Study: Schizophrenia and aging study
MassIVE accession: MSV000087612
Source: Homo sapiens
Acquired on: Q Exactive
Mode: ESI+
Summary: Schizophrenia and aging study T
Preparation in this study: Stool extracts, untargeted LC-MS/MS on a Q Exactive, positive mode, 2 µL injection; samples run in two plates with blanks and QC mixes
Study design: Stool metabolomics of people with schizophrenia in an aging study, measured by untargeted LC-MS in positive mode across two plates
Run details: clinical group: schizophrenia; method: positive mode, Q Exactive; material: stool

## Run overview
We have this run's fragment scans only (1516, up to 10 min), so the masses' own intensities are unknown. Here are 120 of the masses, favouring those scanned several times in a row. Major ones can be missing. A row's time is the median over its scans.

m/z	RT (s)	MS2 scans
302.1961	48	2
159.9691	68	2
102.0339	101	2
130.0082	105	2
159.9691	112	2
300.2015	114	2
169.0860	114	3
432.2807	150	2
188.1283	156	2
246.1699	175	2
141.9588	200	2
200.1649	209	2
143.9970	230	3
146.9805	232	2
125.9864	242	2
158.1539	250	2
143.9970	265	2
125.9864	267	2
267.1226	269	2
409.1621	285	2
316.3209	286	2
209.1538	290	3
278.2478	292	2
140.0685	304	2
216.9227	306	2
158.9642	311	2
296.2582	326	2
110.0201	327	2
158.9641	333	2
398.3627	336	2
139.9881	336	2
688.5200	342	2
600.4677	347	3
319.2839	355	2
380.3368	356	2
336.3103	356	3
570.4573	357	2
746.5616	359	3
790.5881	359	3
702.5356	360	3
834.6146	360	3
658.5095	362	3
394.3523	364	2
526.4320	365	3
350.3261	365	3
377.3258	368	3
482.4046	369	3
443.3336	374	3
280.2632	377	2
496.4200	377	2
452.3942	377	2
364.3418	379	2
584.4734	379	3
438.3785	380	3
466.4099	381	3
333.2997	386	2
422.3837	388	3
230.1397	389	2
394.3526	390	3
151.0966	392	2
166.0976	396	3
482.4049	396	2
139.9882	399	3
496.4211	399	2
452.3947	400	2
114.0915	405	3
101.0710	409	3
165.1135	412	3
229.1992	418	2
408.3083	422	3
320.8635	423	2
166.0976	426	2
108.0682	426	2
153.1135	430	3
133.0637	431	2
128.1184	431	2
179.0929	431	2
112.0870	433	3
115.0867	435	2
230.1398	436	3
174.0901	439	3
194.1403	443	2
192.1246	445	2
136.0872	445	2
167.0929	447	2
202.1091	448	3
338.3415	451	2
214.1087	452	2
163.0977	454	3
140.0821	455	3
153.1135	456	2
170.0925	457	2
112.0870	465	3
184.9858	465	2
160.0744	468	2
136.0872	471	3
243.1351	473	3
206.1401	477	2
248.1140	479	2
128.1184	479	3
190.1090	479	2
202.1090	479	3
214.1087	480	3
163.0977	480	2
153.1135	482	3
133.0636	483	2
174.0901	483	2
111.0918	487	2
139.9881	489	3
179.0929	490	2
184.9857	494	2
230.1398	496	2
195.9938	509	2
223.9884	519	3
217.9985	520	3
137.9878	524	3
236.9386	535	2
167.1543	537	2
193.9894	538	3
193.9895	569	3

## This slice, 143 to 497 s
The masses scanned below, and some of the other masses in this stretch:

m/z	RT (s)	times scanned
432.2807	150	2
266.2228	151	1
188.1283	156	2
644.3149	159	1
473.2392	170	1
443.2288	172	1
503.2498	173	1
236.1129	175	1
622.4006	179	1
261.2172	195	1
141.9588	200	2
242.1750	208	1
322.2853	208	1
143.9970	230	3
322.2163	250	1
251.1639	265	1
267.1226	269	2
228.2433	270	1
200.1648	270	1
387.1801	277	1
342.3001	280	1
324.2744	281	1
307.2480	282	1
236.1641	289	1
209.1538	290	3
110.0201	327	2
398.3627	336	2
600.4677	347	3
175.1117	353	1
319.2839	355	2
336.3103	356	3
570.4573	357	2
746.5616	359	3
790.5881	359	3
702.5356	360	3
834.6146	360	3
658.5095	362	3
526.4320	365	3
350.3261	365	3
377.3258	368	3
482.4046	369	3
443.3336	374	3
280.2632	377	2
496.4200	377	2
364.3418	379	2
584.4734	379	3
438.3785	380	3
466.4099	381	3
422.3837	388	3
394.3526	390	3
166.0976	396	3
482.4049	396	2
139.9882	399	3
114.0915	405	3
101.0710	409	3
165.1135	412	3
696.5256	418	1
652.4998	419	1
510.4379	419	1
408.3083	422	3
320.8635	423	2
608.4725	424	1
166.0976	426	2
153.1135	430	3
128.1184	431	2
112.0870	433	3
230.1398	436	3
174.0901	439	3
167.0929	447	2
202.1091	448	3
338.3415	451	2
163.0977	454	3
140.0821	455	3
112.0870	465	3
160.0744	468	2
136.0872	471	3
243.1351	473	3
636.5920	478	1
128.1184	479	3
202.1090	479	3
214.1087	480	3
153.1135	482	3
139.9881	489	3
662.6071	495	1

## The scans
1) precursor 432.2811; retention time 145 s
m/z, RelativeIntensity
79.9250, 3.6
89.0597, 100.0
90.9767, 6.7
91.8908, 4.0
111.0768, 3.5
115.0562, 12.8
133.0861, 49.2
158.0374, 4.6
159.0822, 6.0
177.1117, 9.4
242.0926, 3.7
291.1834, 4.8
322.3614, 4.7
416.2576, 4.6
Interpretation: By mass alone: 133.0861 C6H13O3+, 89.0597 C4H9O2+. Possible markers: 133.0861 (polyethylene glycol unit), 89.0597 (polyethylene glycol unit).

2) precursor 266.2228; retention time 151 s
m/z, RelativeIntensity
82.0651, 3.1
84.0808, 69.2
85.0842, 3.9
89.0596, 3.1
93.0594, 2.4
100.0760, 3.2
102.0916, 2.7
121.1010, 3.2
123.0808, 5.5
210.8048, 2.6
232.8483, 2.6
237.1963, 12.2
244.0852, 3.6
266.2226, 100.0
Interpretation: Best ion formula, uncertain: C15H28N3O+. Estimated probability 0.61.
Assigned peaks:
  m/z 82.0651 C5H8N+
  m/z 84.0808 C5H10N+
  m/z 100.0760 C5H10NO+
  m/z 121.1010 C9H13+
  m/z 123.0808 C8H11O+
  m/z 237.1963 C14H25N2O+ loss of CH3N
  m/z 266.2226 C15H28N3O+ (precursor)

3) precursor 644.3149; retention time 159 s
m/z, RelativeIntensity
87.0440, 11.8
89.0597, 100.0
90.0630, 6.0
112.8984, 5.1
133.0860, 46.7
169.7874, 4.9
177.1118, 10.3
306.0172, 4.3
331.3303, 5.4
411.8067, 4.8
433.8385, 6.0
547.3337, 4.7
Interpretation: Tentatively O=S(=O)(O)OCCOCCOCCOCCOCCOCCOCCOCCOCCOCCOCCOCCO (C24H50O16S, [M+NH4]+). Estimated probability 0.61.
Assigned peaks:
  m/z 87.0440 C4H7O2+
  m/z 89.0597 C4H9O2+
  m/z 133.0860 C6H13O3+
  m/z 177.1118 C8H17O4+
  m/z 547.3337 C24H51O13+ loss of H3NO3S
Candidates for C24H50O16S [M+NH4]+, with the chance of each:
  O=S(=O)(O)OCCOCCOCCOCCOCCOCCOCCOCCOCCOCCOCCOCCO, p=61%
  other, p=39%

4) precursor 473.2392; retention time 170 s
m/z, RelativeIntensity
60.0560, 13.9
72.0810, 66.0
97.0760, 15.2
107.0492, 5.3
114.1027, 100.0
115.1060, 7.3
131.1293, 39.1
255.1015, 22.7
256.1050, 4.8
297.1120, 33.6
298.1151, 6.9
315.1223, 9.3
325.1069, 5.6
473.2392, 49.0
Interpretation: Ion C24H33N4O6+, likely [M+H]+ of C24H32N4O6; structure open. Estimated probability 0.94.
Assigned peaks:
  m/z 72.0810 C4H10N+
  m/z 97.0760 C5H9N2+
  m/z 107.0492 C7H7O+
  m/z 114.1027 C5H12N3+
  m/z 131.1293 C5H15N4+
  m/z 255.1015 C16H15O3+
  m/z 297.1120 C18H17O4+
  m/z 315.1223 C18H19O5+
  m/z 325.1069 C19H17O5+
  m/z 473.2392 C24H33N4O6+ (precursor)

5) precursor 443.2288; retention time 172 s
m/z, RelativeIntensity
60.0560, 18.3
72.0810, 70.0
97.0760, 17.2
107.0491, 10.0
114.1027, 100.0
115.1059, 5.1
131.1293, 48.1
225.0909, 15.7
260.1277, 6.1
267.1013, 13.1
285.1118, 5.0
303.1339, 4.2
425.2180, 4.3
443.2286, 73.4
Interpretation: Ion C23H31N4O5+, likely [M+H]+ of C23H30N4O5; structure open. Estimated probability 0.99.
Assigned peaks:
  m/z 72.0810 C4H10N+
  m/z 97.0760 C5H9N2+
  m/z 107.0491 C7H7O+
  m/z 114.1027 C5H12N3+
  m/z 131.1293 C5H15N4+
  m/z 225.0909 C15H13O2+
  m/z 260.1277 C15H18NO3+
  m/z 267.1013 C17H15O3+
  m/z 285.1118 C17H17O4+
  m/z 303.1339 C16H19N2O4+
  m/z 425.2180 C23H29N4O4+ loss of H2O
  m/z 443.2286 C23H31N4O5+ (precursor)

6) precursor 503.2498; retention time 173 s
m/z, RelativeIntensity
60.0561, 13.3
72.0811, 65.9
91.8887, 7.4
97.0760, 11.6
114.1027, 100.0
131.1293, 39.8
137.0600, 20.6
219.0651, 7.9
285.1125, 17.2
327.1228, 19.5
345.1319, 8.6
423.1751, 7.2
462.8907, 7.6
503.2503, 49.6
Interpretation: Ion C25H35N4O7+, likely [M+H]+ of C25H34N4O7; structure open. Estimated probability 0.93.
Assigned peaks:
  m/z 72.0811 C4H10N+
  m/z 97.0760 C5H9N2+
  m/z 114.1027 C5H12N3+
  m/z 131.1293 C5H15N4+
  m/z 137.0600 C8H9O2+
  m/z 219.0651 C12H11O4+
  m/z 285.1125 C17H17O4+
  m/z 327.1228 C19H19O5+
  m/z 503.2503 C25H35N4O7+ (precursor)

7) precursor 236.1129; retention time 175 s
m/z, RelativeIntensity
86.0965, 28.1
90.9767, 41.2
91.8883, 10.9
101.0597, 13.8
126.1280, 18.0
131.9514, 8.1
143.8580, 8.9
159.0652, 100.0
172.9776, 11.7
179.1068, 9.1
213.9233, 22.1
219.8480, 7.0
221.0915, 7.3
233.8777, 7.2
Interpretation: Composition C9H18NO6+; not identified further. Estimated probability 0.94.
Assigned peaks:
  m/z 101.0597 C5H9O2+
  m/z 159.0652 C7H11O4+ loss of C2H7NO2

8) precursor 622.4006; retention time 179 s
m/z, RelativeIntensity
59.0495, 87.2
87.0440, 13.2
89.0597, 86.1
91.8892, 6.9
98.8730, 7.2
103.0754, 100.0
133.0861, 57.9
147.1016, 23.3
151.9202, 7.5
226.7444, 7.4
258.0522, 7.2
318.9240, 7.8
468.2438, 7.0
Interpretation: Tentatively COCCOCCOCCOCCOCCOCCOCCOCCOCCOCCOCCOCCOCCO (C27H56O14, [M+NH4]+). Estimated probability 0.64. Class: Organooxygen compounds.
Assigned peaks:
  m/z 59.0495 C3H7O+
  m/z 87.0440 C4H7O2+
  m/z 89.0597 C4H9O2+
  m/z 103.0754 C5H11O2+
  m/z 133.0861 C6H13O3+
  m/z 147.1016 C7H15O3+
Candidates for C27H56O14 [M+NH4]+, with the chance of each:
  COCCOCCOCCOCCOCCOCCOCCOCCOCCOCCOCCOCCOCCO, p=64%
  other, p=36%

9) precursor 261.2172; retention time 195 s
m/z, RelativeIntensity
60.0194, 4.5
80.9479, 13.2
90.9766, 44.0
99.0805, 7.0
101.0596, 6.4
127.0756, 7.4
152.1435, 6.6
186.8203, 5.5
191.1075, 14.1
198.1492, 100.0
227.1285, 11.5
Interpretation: Composition C13H29N2O3+; not identified further. Another ion of the same compound would help confirm this. Estimated probability 0.94.
Assigned peaks:
  m/z 99.0805 C6H11O+
  m/z 101.0596 C5H9O2+
  m/z 127.0756 C7H11O2+
  m/z 152.1435 C10H18N+
  m/z 198.1492 C11H20NO2+

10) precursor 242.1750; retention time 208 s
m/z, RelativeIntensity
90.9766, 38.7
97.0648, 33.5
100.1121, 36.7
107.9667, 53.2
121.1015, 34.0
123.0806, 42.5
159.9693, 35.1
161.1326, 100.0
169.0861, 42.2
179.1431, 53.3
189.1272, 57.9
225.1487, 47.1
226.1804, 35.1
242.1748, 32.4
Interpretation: Composition C13H24NO3+; not identified further. Estimated probability 1.00.
Assigned peaks:
  m/z 97.0648 C6H9O+
  m/z 121.1015 C9H13+
  m/z 123.0806 C8H11O+
  m/z 161.1326 C12H17+
  m/z 169.0861 C9H13O3+ loss of C4H11N
  m/z 179.1431 C12H19O+ loss of CH5NO2
  m/z 189.1272 C13H17O+ loss of 2 H2O + NH3
  m/z 225.1487 C13H21O3+ loss of NH3
  m/z 242.1748 C13H24NO3+ (precursor)

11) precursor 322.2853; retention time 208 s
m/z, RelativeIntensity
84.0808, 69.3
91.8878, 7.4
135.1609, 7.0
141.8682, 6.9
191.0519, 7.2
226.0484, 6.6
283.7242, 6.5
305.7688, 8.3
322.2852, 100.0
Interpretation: Ion C19H36N3O+, likely [M+H]+ of C19H35N3O; structure open. Estimated probability 0.74.
Assigned peaks:
  m/z 84.0808 C5H10N+
  m/z 322.2852 C19H36N3O+ (precursor)

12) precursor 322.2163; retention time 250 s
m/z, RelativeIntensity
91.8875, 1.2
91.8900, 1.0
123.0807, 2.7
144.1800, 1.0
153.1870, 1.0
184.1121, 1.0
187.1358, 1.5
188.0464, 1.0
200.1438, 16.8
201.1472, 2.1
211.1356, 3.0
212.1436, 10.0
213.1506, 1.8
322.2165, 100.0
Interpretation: Best ion formula, uncertain: C22H28NO+. Estimated probability 0.78.
Assigned peaks:
  m/z 123.0807 C8H11O+
  m/z 184.1121 C13H14N+
  m/z 200.1438 C14H18N+
  m/z 211.1356 C15H17N+•
  m/z 212.1436 C15H18N+
  m/z 213.1506 C15H19N+•
  m/z 322.2165 C22H28NO+ (precursor)

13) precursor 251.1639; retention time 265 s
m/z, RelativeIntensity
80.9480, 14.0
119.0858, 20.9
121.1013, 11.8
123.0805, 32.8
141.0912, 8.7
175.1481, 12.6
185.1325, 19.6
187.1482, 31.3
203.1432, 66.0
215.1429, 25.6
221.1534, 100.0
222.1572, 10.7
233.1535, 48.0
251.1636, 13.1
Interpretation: Ion C15H23O3+, likely [M+H]+ of C15H22O3; structure open. Estimated probability 0.94.
Assigned peaks:
  m/z 119.0858 C9H11+
  m/z 121.1013 C9H13+
  m/z 123.0805 C8H11O+
  m/z 141.0912 C8H13O2+
  m/z 175.1481 C13H19+ loss of C2H4O3
  m/z 185.1325 C14H17+
  m/z 187.1482 C14H19+ loss of CH2O2 + H2O
  m/z 203.1432 C14H19O+ loss of CH4O2
  m/z 215.1429 C15H19O+ loss of 2 H2O
  m/z 221.1534 C14H21O2+ loss of CH2O
  m/z 233.1535 C15H21O2+ loss of H2O
  m/z 251.1636 C15H23O3+ (precursor)

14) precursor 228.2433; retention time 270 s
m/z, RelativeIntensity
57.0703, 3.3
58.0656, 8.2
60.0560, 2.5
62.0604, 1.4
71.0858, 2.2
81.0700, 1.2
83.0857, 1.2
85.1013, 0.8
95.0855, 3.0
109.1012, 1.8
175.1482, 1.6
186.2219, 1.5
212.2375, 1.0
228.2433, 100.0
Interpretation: Ion C13H30N3+, likely [M+H]+ of C13H29N3; structure open. Estimated probability 0.99.
Assigned peaks:
  m/z 57.0703 C4H9+
  m/z 58.0656 C3H8N+
  m/z 71.0858 C5H11+
  m/z 81.0700 C6H9+
  m/z 83.0857 C6H11+
  m/z 85.1013 C6H13+
  m/z 95.0855 C7H11+
  m/z 109.1012 C8H13+
  m/z 186.2219 C12H28N+ loss of CH2N2
  m/z 228.2433 C13H30N3+ (precursor)
Candidates for C13H29N3 [M+H]+, with the chance of each:
  Dodecylguanidine, CCCCCCCCCCCCNC(=N)N, p=17%
  other, p=83%

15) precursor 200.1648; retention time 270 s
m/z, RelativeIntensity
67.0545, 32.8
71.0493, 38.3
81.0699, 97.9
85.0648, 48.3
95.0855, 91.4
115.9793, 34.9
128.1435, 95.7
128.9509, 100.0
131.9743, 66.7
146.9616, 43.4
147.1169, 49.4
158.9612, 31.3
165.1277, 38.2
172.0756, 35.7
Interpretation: Composition C11H22NO2+; not identified further. Estimated probability 0.96.
Assigned peaks:
  m/z 67.0545 C5H7+
  m/z 71.0493 C4H7O+
  m/z 81.0699 C6H9+
  m/z 85.0648 C5H9O+
  m/z 95.0855 C7H11+
  m/z 147.1169 C11H15+ loss of 2 H2O + NH3
  m/z 165.1277 C11H17O+ loss of H2O + NH3

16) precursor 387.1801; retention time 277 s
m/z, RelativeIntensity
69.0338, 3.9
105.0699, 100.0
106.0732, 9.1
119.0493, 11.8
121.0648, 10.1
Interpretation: Tentatively Cc1ccc(C2OC3COC(c4ccc(C)cc4)OC3C(C(O)CO)O2)cc1 (C22H26O6, [M+H]+). Estimated probability 0.51.
Assigned peaks:
  m/z 105.0699 C8H9+
  m/z 119.0493 C8H7O+
  m/z 121.0648 C8H9O+
Candidates for C22H26O6 [M+H]+, with the chance of each:
  Cc1ccc(C2OC3COC(c4ccc(C)cc4)OC3C(C(O)CO)O2)cc1, p=51%
  Cc1ccc(C2OCC(C3OC(c4ccc(C)cc4)OC3C(O)CO)O2)cc1, p=5%
  Cc1ccc(C2OCC(C(O)C(O)C3COC(c4ccc(C)cc4)O3)O2)cc1, p=4%
  other, p=40%

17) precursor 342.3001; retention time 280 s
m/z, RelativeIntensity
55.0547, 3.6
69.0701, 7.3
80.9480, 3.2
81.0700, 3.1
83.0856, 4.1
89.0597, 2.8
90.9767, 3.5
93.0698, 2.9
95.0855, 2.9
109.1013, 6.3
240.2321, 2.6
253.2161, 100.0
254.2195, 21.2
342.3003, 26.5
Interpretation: Composition C20H40NO3+; not identified further. Estimated probability 0.99.
Assigned peaks:
  m/z 69.0701 C5H9+
  m/z 83.0856 C6H11+
  m/z 109.1013 C8H13+
  m/z 253.2161 C16H29O2+ loss of C4H11NO
  m/z 342.3003 C20H40NO3+ (precursor)
Candidates for C20H40NO3 [M]+, with the chance of each:
  CCCCC=CCCCCCCCC(=O)OCC[N+](C)(C)CCO (in silico), p=15%
  other, p=85%

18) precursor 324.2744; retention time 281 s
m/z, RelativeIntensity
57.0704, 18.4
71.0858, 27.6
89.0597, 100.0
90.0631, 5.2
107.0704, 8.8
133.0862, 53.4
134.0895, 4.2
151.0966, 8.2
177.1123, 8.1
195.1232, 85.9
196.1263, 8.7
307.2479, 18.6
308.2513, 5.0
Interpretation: Tentatively CCCCCCCCOCCOCCOCCOCCO (C16H34O5, [M+NH4]+). Estimated probability 0.64. Class: Organooxygen compounds.
Assigned peaks:
  m/z 57.0704 C4H9+
  m/z 71.0858 C5H11+
  m/z 89.0597 C4H9O2+
  m/z 107.0704 C4H11O3+
  m/z 133.0862 C6H13O3+
  m/z 151.0966 C6H15O4+
  m/z 177.1123 C8H17O4+
  m/z 195.1232 C8H19O5+
  m/z 307.2479 C16H35O5+ loss of NH3
Candidates for C16H34O5 [M+NH4]+, with the chance of each:
  CCCCCCCCOCCOCCOCCOCCO, p=64%
  other, p=36%

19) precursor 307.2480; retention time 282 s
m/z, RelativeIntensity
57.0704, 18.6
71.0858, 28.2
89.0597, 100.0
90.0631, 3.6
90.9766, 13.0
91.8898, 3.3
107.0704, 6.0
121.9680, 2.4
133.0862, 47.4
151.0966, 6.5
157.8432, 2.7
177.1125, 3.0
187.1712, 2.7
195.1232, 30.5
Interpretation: Comes out with scan 18, and the two masses fit one molecule, C16H34O5, as [M+NH4]+ there and [M+H]+ here. The ion is then C16H35O5+.
Assigned peaks:
  m/z 57.0704 C4H9+
  m/z 71.0858 C5H11+
  m/z 89.0597 C4H9O2+
  m/z 107.0704 C4H11O3+
  m/z 133.0862 C6H13O3+
  m/z 151.0966 C6H15O4+
  m/z 195.1232 C8H19O5+

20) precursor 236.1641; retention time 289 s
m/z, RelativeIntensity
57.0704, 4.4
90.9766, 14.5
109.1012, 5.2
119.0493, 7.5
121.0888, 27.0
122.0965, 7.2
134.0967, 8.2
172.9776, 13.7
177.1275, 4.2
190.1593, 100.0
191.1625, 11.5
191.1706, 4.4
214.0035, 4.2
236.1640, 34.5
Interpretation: Ion C14H22NO2+, likely [M+H]+ of C14H21NO2; structure open. Estimated probability 0.93.
Assigned peaks:
  m/z 57.0704 C4H9+
  m/z 109.1012 C8H13+
  m/z 119.0493 C8H7O+
  m/z 121.0888 C8H11N+•
  m/z 122.0965 C8H12N+
  m/z 134.0967 C9H12N+
  m/z 177.1275 C12H17O+ loss of C2H5NO
  m/z 190.1593 C13H20N+ loss of CH2O2
  m/z 236.1640 C14H22NO2+ (precursor)
Candidates for C14H21NO2 [M+H]+, with the chance of each:
  2-(2,6-dimethylanilino)-4-methylpentanoic acid, Cc1cccc(C)c1NC(CC(C)C)C(=O)O, p=11%
  2-(3,5-dimethylanilino)-4-methylpentanoic acid, Cc1cc(C)cc(NC(CC(C)C)C(=O)O)c1, p=6%
  other, p=83%

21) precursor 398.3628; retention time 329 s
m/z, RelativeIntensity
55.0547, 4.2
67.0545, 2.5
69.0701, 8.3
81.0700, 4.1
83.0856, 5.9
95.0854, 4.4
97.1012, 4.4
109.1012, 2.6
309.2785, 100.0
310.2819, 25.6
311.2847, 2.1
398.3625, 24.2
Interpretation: Composition C24H48NO3+; not identified further. Estimated probability 1.00.
Assigned peaks:
  m/z 55.0547 C4H7+
  m/z 69.0701 C5H9+
  m/z 81.0700 C6H9+
  m/z 83.0856 C6H11+
  m/z 95.0854 C7H11+
  m/z 97.1012 C7H13+
  m/z 309.2785 C20H37O2+ loss of C4H11NO
  m/z 398.3625 C24H48NO3+ (precursor)
Candidates for C24H48NO3 [M]+, with the chance of each:
  CCCCCCCCC=CCCCCCCCC(=O)OCC[N+](C)(C)CCO, p=46%
  other, p=54%

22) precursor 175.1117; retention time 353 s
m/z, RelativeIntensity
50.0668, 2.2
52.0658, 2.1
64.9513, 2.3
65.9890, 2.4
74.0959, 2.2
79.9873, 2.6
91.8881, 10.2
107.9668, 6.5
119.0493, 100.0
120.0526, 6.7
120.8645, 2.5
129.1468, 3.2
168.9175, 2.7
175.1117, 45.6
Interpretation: Best ion formula, uncertain: C12H15O+. Possibly formed in the source. Estimated probability 0.78.
Assigned peaks:
  m/z 119.0493 C8H7O+ loss of C4H8
  m/z 175.1117 C12H15O+ (precursor)

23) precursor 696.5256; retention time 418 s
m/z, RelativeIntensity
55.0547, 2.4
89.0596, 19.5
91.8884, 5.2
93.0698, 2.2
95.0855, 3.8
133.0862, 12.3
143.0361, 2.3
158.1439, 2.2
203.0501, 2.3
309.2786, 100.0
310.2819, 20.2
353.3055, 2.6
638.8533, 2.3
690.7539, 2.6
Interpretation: Tentatively CCCCCCCCC=CCCCCCCCC(=O)OCCOCCOCCOCCOCCOCCOCCOCCOCCO or a related isomer (C36H70O11, [M+NH4]+). Estimated probability 0.64.
Assigned peaks:
  m/z 89.0596 C4H9O2+
  m/z 133.0862 C6H13O3+
  m/z 309.2786 C20H37O2+

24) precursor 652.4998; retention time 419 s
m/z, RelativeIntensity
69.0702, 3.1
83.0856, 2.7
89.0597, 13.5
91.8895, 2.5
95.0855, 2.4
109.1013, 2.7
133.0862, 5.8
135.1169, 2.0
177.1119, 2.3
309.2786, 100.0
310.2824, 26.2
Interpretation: Tentatively CCCCCCCCC=CCCCCCCCC(=O)OCCOCCOCCOCCOCCOCCOCCOCCO or a related isomer (C34H66O10, [M+NH4]+). Estimated probability 0.59.
Assigned peaks:
  m/z 309.2786 C20H37O2+

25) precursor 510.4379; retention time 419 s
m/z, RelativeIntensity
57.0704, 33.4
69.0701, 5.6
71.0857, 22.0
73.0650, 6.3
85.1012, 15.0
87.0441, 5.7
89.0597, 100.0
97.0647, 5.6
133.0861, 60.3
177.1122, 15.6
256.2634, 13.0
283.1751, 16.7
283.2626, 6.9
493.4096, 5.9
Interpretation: Tentatively CCCCCCCCCCCCCCCOCCOCCOCCOCCOCCOCCO or a related isomer (C27H56O7, [M+NH4]+). Estimated probability 0.63.
Assigned peaks:
  m/z 57.0704 C4H9+
  m/z 69.0701 C5H9+
  m/z 71.0857 C5H11+
  m/z 73.0650 C4H9O+
  m/z 85.1012 C6H13+
  m/z 87.0441 C4H7O2+
  m/z 97.0647 C6H9O+
  m/z 256.2634 C16H34NO+
  m/z 283.1751 C12H27O7+
  m/z 493.4096 C27H57O7+ loss of NH3

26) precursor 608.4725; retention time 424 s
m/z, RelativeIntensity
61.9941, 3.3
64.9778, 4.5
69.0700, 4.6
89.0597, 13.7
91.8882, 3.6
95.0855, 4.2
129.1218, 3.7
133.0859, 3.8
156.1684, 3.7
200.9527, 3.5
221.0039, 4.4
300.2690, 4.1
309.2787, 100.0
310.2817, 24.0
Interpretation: Formula candidates: C32H66NO9+ 0.33. By mass alone: 89.0597 C4H9O2+.

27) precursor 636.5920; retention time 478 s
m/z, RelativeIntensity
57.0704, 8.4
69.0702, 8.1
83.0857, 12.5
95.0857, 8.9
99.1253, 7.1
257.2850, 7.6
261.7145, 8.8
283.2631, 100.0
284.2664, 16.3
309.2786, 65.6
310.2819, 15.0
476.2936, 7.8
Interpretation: Ion C40H78NO4+, likely [M]+ of C40H78NO4; structure open. Estimated probability 0.83. Class: Fatty Acyls.
Assigned peaks:
  m/z 57.0704 C4H9+
  m/z 69.0702 C5H9+
  m/z 83.0857 C6H11+
  m/z 95.0857 C7H11+
  m/z 283.2631 C18H35O2+
  m/z 309.2786 C20H37O2+
Candidates for C40H78NO4 [M]+, with the chance of each:
  CCCCCCCCC=CCCCCCCCC(=O)OCC[N+](C)(C)CCOC(=O)CCCCCCCCCCCCCCC (in silico), p=21%
  other, p=79%

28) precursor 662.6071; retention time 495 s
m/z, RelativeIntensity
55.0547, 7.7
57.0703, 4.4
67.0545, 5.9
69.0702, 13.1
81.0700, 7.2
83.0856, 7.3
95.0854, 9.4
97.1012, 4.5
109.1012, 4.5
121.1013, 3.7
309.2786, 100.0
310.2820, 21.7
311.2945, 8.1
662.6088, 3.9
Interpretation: Ion C42H80NO4+, likely [M]+ of C42H80NO4; structure open. Estimated probability 0.81.
Assigned peaks:
  m/z 55.0547 C4H7+
  m/z 57.0703 C4H9+
  m/z 67.0545 C5H7+
  m/z 69.0702 C5H9+
  m/z 81.0700 C6H9+
  m/z 83.0856 C6H11+
  m/z 95.0854 C7H11+
  m/z 97.1012 C7H13+
  m/z 109.1012 C8H13+
  m/z 309.2786 C20H37O2+
  m/z 311.2945 C20H39O2+
  m/z 662.6088 C42H80NO4+ (precursor)
Candidates for C42H80NO4 [M]+, with the chance of each:
  dimethyl-bis[2-[(Z)-octadec-9-enoyl]oxyethyl]azanium, CCCCCCCCC=CCCCCCCCC(=O)OCC[N+](C)(C)CCOC(=O)CCCCCCCC=CCCCCCCCC, p=47%
  other, p=53%

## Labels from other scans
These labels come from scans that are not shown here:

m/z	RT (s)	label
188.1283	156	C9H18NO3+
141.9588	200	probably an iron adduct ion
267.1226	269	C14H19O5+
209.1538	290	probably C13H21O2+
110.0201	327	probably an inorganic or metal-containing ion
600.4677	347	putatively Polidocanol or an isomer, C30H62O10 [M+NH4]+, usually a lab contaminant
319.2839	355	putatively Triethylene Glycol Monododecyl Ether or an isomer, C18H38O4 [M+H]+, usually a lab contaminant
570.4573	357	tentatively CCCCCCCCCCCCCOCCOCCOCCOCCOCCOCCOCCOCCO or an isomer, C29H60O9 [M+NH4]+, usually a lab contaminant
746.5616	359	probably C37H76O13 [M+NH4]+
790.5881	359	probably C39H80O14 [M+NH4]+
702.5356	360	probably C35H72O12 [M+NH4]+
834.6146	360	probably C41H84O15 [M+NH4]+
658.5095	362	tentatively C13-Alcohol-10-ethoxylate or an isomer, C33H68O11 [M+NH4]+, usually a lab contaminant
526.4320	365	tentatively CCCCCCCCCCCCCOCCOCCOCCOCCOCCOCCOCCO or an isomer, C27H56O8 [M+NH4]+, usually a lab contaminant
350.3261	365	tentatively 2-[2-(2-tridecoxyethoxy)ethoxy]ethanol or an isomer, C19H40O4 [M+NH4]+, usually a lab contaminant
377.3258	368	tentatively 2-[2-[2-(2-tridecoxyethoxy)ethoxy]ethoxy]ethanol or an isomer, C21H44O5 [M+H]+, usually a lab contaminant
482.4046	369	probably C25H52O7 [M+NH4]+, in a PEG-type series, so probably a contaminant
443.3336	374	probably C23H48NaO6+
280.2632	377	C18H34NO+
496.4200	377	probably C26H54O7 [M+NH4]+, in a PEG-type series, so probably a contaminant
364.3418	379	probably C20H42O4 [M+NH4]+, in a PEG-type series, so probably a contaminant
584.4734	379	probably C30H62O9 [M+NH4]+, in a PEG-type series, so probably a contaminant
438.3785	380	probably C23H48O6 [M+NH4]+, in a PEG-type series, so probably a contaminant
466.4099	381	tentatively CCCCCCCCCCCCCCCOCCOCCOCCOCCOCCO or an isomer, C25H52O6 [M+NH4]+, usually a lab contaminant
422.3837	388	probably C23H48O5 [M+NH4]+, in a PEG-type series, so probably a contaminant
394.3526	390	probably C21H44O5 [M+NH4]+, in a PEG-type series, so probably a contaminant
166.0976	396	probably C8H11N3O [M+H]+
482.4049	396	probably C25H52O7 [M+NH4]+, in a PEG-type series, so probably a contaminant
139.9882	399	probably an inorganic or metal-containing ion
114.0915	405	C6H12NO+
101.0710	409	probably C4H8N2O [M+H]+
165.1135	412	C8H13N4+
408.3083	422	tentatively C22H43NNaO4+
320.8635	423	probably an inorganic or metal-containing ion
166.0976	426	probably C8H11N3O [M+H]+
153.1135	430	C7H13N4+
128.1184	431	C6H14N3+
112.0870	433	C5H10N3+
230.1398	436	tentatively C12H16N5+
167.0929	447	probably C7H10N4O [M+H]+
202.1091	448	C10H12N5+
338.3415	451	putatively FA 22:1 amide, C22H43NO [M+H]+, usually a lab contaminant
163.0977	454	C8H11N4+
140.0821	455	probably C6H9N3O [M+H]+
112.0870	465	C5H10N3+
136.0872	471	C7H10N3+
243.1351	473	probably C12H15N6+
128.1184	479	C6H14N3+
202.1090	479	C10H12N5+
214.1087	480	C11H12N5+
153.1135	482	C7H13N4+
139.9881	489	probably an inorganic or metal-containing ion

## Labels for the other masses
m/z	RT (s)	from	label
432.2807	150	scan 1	unassigned
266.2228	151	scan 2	tentatively C15H28N3O+
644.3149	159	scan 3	tentatively O=S(=O)(O)OCCOCCOCCOCCOCCOCCOCCOCCOCCOCCOCCOCCO, C24H50O16S [M+NH4]+, usually a lab contaminant
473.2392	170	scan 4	probably C24H32N4O6 [M+H]+
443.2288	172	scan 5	probably C23H30N4O5 [M+H]+
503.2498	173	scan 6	probably C25H34N4O7 [M+H]+
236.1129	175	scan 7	C9H18NO6+
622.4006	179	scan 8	tentatively COCCOCCOCCOCCOCCOCCOCCOCCOCCOCCOCCOCCOCCO, C27H56O14 [M+NH4]+, usually a lab contaminant
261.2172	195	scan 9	probably C13H29N2O3+
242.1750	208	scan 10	C13H24NO3+
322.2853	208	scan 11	probably C19H35N3O [M+H]+
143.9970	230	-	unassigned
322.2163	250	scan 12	tentatively C22H28NO+
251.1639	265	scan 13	probably C15H22O3 [M+H]+
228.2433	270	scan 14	probably C13H29N3 [M+H]+
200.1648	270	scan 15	C11H22NO2+
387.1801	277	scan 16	tentatively Cc1ccc(C2OC3COC(c4ccc(C)cc4)OC3C(C(O)CO)O2)cc1, C22H26O6 [M+H]+
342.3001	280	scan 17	C20H40NO3+
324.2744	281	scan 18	tentatively CCCCCCCCOCCOCCOCCOCCO, C16H34O5 [M+NH4]+, usually a lab contaminant
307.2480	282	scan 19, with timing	probably [M+H]+ of the molecule that gives 324.2744 (tentatively CCCCCCCCOCCOCCOCCOCCO), usually a lab contaminant
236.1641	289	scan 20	probably C14H21NO2 [M+H]+
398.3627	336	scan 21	C24H48NO3+
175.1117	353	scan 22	tentatively C12H15O+
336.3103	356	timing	probably [M+NH4]+ of the molecule that gives 319.2839 (putatively Triethylene Glycol Monododecyl Ether or an isomer), usually a lab contaminant
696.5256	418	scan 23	tentatively CCCCCCCCC=CCCCCCCCC(=O)OCCOCCOCCOCCOCCOCCOCCOCCOCCO or an isomer, C36H70O11 [M+NH4]+, usually a lab contaminant
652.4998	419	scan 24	tentatively CCCCCCCCC=CCCCCCCCC(=O)OCCOCCOCCOCCOCCOCCOCCOCCO or an isomer, C34H66O10 [M+NH4]+, usually a lab contaminant
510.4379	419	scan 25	tentatively CCCCCCCCCCCCCCCOCCOCCOCCOCCOCCOCCO or an isomer, C27H56O7 [M+NH4]+, usually a lab contaminant
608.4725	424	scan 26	unassigned
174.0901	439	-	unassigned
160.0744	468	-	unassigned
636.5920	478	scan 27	probably C40H78NO4 [M]+
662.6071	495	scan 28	probably C42H80NO4 [M]+

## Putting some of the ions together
- At 281 s, 2 masses probably come from one molecule, tentatively CCCCCCCCOCCOCCOCCOCCO (C16H34O5), usually a lab contaminant: 324.2744 [M+NH4]+ and 307.2480 [M+H]+.
- At 355 s, 2 masses probably come from one molecule, putatively Triethylene Glycol Monododecyl Ether or an isomer (C18H38O4), usually a lab contaminant: 319.2839 [M+H]+ and 336.3103 [M+NH4]+.